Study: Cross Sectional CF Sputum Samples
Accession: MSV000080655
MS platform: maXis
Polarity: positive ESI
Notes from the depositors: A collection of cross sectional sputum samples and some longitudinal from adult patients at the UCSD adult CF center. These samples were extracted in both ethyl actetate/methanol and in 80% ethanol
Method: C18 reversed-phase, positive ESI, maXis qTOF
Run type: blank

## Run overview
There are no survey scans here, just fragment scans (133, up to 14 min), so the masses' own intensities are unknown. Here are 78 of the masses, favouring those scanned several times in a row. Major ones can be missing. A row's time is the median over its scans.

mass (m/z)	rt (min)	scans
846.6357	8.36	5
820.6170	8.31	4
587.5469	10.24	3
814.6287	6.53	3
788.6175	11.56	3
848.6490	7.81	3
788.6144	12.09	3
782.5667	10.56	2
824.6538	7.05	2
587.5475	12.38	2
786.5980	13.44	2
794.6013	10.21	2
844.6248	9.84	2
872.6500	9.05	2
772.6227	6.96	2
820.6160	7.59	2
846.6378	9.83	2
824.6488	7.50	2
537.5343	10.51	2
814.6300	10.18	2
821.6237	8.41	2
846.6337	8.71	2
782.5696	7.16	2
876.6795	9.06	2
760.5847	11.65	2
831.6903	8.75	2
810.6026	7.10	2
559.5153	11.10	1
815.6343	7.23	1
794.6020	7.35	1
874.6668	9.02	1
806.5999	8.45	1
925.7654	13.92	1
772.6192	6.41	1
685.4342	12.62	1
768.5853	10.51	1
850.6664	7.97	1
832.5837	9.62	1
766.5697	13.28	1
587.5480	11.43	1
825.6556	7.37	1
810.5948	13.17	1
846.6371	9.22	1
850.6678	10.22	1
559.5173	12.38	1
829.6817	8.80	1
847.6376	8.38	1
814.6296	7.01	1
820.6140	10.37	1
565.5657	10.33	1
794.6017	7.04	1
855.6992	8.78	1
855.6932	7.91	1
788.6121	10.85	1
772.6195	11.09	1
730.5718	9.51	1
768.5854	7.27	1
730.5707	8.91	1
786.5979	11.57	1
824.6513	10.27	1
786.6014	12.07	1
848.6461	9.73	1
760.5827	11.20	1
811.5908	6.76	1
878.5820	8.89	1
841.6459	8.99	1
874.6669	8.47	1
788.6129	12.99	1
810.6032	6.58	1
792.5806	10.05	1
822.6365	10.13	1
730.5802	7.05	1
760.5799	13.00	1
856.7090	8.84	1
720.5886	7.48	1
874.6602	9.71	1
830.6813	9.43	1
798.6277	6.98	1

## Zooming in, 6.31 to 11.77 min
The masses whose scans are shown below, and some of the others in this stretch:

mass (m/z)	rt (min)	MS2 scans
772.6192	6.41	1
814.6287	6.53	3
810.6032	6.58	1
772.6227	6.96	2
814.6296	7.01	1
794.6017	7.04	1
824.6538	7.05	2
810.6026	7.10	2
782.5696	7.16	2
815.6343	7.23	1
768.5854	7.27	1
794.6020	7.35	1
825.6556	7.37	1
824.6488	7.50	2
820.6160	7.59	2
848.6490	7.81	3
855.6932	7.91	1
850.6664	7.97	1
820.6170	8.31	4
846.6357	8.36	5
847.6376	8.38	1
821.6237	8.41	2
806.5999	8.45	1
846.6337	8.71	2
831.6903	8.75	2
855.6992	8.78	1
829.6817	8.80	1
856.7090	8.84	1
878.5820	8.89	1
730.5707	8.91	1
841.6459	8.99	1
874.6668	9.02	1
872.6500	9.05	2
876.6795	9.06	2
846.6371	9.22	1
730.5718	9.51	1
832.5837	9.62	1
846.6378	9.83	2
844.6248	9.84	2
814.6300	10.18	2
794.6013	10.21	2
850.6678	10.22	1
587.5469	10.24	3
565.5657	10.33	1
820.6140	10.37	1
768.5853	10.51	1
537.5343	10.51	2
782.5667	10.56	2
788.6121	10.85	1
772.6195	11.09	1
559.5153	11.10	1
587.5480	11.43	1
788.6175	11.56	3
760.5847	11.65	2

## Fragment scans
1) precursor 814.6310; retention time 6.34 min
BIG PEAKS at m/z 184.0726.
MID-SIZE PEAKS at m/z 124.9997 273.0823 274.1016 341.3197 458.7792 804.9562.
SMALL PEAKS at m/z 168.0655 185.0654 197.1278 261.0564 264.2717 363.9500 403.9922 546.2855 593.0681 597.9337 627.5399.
Fragments are those of a phosphatidylcholine. Mass fits PC 38:2, C46H88NO8P, as [M+H]+. Sum composition; the individual chains are not resolved.
Assigned peaks: 341.3197 = C25H41+; 168.0655 = C8H10NO3+; 124.9997 = C2H6O4P+

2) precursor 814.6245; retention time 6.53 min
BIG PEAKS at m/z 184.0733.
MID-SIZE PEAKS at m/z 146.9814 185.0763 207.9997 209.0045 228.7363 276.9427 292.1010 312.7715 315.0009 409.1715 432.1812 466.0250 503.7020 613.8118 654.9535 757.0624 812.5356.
Tentative composition C46H89NO8P+. A better scan would help confirm this.

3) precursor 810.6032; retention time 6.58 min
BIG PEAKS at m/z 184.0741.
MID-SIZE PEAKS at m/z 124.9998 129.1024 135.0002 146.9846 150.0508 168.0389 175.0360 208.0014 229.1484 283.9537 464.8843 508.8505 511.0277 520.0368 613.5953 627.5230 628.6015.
Probably PC 38:4, C46H84NO8P, as [M+H]+.
Assigned peaks: 628.6015 = C42H78NO2+ (C4H7O6P lost); 613.5953 = C42H77O2+ (C4H8NO6P lost); 175.0360 = C3H12O6P+; 124.9998 = C2H6O4P+

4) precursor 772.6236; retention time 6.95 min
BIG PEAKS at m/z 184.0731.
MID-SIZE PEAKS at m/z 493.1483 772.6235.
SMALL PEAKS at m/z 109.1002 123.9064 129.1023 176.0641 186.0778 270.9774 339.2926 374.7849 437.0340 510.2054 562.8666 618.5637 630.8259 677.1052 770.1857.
Lipid: PC O-36:2 (C44H86NO7P, [M+H]+).
Assigned peaks: 772.6235 = C44H87NO7P+ (precursor); 109.1002 = C8H13+

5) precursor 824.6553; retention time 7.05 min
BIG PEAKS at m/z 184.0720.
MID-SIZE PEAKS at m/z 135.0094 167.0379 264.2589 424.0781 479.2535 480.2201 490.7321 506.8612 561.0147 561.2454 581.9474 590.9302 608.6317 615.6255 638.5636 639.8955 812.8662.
Lipid: PC O-40:4 (C48H90NO7P, [M+H]+).
Assigned peaks: 638.5636 = C39H77NO3P+ (C9H14O4 lost); 608.6317 = C40H82NO2+

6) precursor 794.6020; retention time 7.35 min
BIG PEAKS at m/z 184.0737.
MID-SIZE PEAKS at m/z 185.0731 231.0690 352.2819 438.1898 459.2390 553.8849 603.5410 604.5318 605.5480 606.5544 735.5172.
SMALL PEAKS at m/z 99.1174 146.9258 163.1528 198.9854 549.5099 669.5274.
Level 3: PC O-38:5 | C46H84NO7P | [M+H]+.
Assigned peaks: 606.5544 = C35H77NO4P+ (C11H8O3 lost); 605.5480 = C39H73O4+ (C7H12NO3P lost); 604.5318 = C38H70NO4+ (C8H15O3P lost); 459.2390 = C22H38NO7P+•; 231.0690 = C16H9NO+•; 99.1174 = C7H15+

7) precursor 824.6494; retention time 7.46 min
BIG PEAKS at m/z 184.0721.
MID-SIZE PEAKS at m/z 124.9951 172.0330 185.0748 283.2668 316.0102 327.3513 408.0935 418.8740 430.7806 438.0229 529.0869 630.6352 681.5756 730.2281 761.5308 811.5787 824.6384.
Level 3: PC O-40:4 | C48H90NO7P | [M+H]+. Sum composition; the individual chains are not resolved.

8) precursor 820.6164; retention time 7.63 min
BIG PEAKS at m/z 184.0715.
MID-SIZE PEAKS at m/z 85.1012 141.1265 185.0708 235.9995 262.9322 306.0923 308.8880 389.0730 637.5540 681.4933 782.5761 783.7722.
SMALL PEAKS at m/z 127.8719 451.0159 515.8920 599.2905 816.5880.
[M+H]+ of PC O-40:6, C48H86NO7P (rule-based lipid annotation).
Assigned peaks: 141.1265 = C9H17O+; 85.1012 = C6H13+

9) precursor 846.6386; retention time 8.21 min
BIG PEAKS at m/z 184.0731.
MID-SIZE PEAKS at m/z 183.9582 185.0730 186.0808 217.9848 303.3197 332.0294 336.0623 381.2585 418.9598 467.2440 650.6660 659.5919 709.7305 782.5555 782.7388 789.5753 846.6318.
Level 3: PC O-42:7 | C50H88NO7P | [M+H]+.
Assigned peaks: 846.6318 = C50H89NO7P+ (precursor); 789.5753 = C47H82O7P+ (C3H7N lost); 782.5555 = C48H79O6P+•; 467.2440 = C24H38NO6P+•; 381.2585 = C29H33+; 336.0623 = C15H15NO6P+; 217.9848 = C6H5NO6P+

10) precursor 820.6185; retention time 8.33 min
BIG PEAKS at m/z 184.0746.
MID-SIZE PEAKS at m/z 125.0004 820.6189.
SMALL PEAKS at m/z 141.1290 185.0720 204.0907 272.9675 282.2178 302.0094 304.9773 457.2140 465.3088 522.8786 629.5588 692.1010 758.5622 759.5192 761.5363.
ether phosphatidylcholine; PC O-40:6; C48H86NO7P; [M+H]+. Sum composition; the individual chains are not resolved.
Assigned peaks: 820.6189 = C48H87NO7P+ (precursor); 282.2178 = C13H33NO3P+; 125.0004 = C2H6O4P+

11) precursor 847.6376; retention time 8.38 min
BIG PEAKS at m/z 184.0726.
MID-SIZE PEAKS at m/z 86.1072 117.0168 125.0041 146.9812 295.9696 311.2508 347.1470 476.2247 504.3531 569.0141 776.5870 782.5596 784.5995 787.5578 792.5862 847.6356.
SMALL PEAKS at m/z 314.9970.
A weak lead: PC O-42:7, C50H88NO7P, [M+H]+. What was isolated is the M+1 isotope of that ion.

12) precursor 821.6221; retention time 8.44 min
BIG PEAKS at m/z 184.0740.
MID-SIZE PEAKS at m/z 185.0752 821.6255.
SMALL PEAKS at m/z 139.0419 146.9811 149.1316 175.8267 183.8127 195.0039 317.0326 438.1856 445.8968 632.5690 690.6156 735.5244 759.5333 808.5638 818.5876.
A weak lead: PC O-40:6, C48H86NO7P, [M+H]+. What was isolated is the M+1 isotope of that ion.

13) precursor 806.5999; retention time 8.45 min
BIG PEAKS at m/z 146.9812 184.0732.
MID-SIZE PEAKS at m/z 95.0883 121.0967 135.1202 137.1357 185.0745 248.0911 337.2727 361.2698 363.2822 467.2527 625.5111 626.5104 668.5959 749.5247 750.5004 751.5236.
Unassigned.

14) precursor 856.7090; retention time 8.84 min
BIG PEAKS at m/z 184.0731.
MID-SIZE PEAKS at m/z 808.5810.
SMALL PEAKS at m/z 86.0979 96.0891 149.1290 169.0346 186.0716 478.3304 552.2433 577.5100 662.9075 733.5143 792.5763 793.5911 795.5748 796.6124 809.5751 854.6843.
A weak lead: PC O-42:2, C50H98NO7P, [M+H]+. A better scan would help confirm this.
Assigned peaks: 478.3304 = C24H49NO6P+

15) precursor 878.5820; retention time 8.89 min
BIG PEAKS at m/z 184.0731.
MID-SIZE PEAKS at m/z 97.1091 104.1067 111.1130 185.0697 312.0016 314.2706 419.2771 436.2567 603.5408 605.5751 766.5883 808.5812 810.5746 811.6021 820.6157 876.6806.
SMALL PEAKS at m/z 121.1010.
Unknown.

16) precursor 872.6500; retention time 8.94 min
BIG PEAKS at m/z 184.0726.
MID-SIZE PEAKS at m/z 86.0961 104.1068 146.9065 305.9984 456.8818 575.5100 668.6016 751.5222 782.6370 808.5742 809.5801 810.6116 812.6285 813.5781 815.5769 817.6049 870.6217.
Precursor loses C3H9N to 813.5781, C2H4O2 to 812.6285.

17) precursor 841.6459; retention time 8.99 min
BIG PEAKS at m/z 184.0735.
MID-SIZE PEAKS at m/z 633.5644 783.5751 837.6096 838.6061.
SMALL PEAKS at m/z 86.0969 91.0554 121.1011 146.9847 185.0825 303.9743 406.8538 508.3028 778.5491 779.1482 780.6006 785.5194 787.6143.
No annotation.

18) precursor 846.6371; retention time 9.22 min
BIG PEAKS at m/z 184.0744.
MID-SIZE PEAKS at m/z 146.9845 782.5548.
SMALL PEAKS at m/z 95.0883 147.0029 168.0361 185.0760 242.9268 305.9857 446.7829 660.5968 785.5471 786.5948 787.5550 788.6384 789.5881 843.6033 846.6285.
Tentative composition C50H89NO7P+.

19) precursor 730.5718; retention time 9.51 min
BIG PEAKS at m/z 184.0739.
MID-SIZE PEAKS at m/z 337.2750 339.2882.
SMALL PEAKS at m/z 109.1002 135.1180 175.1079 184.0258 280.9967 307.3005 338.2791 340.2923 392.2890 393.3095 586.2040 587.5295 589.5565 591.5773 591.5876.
Tentative composition C41H81NO7P+. Class: Glycerophospholipids.
Assigned peaks: 589.5565 = C39H73O3+ (C2H8NO4P lost); 339.2882 = C21H39O3+; 337.2750 = C21H37O3+; 307.3005 = C21H39O+; 109.1002 = C8H13+

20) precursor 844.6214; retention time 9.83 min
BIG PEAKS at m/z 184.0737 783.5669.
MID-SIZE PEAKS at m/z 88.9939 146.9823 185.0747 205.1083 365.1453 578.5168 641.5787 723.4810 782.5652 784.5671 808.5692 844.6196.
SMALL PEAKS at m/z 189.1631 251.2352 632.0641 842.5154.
Tentative composition C48H88NNaO7P+. This ion alone may not settle the call.
Assigned peaks: 844.6196 = C48H88NNaO7P+ (precursor); 783.5669 = C46H81NaO6P+ (C2H7NO lost); 578.5168 = C36H68NO4+; 189.1631 = C14H21+

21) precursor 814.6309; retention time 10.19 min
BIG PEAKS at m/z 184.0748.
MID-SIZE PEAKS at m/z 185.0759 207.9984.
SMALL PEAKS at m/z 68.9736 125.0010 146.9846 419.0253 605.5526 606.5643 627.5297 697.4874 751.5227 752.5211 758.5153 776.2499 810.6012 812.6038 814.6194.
Likely formula C46H88NO8P ([M+H]+, ion C46H89NO8P+). Class: Glycerophospholipids.
Assigned peaks: 605.5526 = C39H73O4+

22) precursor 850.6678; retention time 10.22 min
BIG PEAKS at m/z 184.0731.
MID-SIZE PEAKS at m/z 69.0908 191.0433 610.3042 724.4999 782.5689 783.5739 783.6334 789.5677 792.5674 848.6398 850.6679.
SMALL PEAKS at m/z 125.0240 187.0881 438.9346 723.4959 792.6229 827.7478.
Probably PC O-42:5, C50H92NO7P, as [M+H]+.

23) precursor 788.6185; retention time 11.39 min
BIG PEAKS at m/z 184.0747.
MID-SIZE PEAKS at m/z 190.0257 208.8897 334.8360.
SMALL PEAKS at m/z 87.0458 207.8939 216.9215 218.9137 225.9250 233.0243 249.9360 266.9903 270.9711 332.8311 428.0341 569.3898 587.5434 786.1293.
PC 36:1, C44H86NO8P, [M+H]+; phosphatidylcholine by its class-specific fragments. Only the total of carbons and double bonds is known.
Assigned peaks: 190.0257 = C6H9NO4P+

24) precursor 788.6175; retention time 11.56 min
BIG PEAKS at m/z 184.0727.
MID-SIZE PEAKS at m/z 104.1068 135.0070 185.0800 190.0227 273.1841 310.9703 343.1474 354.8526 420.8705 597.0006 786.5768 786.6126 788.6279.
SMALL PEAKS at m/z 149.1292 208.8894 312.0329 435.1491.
[M+H]+ of PC 36:1, C44H86NO8P (rule-based lipid annotation).
Assigned peaks: 273.1841 = C18H25O2+; 104.1068 = C5H14NO+

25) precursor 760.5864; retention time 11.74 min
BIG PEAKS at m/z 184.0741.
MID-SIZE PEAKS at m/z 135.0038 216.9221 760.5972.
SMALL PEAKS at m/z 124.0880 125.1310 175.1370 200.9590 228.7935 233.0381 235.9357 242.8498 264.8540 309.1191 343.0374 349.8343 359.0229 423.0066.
PC 34:1, C42H82NO8P, [M+H]+; phosphatidylcholine by its class-specific fragments. Only the total of carbons and double bonds is known.

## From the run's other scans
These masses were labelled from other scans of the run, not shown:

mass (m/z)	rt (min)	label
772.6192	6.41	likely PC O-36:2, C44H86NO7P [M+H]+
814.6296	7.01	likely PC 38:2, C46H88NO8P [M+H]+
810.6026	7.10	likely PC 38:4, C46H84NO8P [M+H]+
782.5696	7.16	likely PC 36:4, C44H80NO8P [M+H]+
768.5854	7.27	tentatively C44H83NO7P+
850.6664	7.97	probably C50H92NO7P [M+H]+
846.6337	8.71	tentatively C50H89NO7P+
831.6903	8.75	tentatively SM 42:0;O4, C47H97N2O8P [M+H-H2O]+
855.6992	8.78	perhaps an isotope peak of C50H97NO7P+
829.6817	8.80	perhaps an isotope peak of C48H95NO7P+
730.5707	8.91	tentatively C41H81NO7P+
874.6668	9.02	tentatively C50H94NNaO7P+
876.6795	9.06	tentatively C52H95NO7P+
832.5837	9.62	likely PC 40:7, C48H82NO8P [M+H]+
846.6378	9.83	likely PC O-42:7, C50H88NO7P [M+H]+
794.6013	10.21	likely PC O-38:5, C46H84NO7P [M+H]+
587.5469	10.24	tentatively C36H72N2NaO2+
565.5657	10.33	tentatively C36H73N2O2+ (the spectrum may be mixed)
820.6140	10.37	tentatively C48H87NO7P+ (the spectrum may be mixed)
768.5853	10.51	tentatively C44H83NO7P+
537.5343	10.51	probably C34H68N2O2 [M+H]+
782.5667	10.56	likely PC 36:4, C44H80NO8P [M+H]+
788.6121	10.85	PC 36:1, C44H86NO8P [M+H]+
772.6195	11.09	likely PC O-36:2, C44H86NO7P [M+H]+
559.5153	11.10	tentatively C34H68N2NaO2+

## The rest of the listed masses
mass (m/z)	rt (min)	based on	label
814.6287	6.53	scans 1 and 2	PC 38:2, C46H88NO8P [M+H]+
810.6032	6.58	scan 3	likely PC 38:4, C46H84NO8P [M+H]+
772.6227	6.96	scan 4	PC O-36:2, C44H86NO7P [M+H]+
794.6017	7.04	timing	probably [M+Na]+ of the molecule that gives 772.6227 (PC O-36:2)
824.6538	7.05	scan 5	PC O-40:4, C48H90NO7P [M+H]+
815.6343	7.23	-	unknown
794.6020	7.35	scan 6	PC O-38:5, C46H84NO7P [M+H]+
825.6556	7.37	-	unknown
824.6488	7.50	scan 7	PC O-40:4, C48H90NO7P [M+H]+
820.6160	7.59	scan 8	PC O-40:6, C48H86NO7P [M+H]+
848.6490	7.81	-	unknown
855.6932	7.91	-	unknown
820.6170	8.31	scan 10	PC O-40:6, C48H86NO7P [M+H]+
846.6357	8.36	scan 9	PC O-42:7, C50H88NO7P [M+H]+
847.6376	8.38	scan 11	perhaps an isotope peak of C50H89NO7P+
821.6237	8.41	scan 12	perhaps an isotope peak of C48H87NO7P+
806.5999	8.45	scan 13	unknown
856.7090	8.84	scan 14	tentatively PC O-42:2, C50H98NO7P [M+H]+
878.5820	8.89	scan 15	unknown
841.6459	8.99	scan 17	unknown
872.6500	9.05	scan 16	unknown
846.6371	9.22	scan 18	tentatively C50H89NO7P+
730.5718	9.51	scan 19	tentatively C41H81NO7P+
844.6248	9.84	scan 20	tentatively C48H88NNaO7P+
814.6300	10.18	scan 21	probably C46H88NO8P [M+H]+
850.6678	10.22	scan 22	likely PC O-42:5, C50H92NO7P [M+H]+
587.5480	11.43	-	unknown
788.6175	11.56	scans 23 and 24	PC 36:1, C44H86NO8P [M+H]+
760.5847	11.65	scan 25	PC 34:1, C42H82NO8P [M+H]+

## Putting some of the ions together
- At 6.96 min, 2 masses probably come from one molecule, PC O-36:2 (C44H86NO7P): 772.6227 [M+H]+ and 794.6017 [M+Na]+.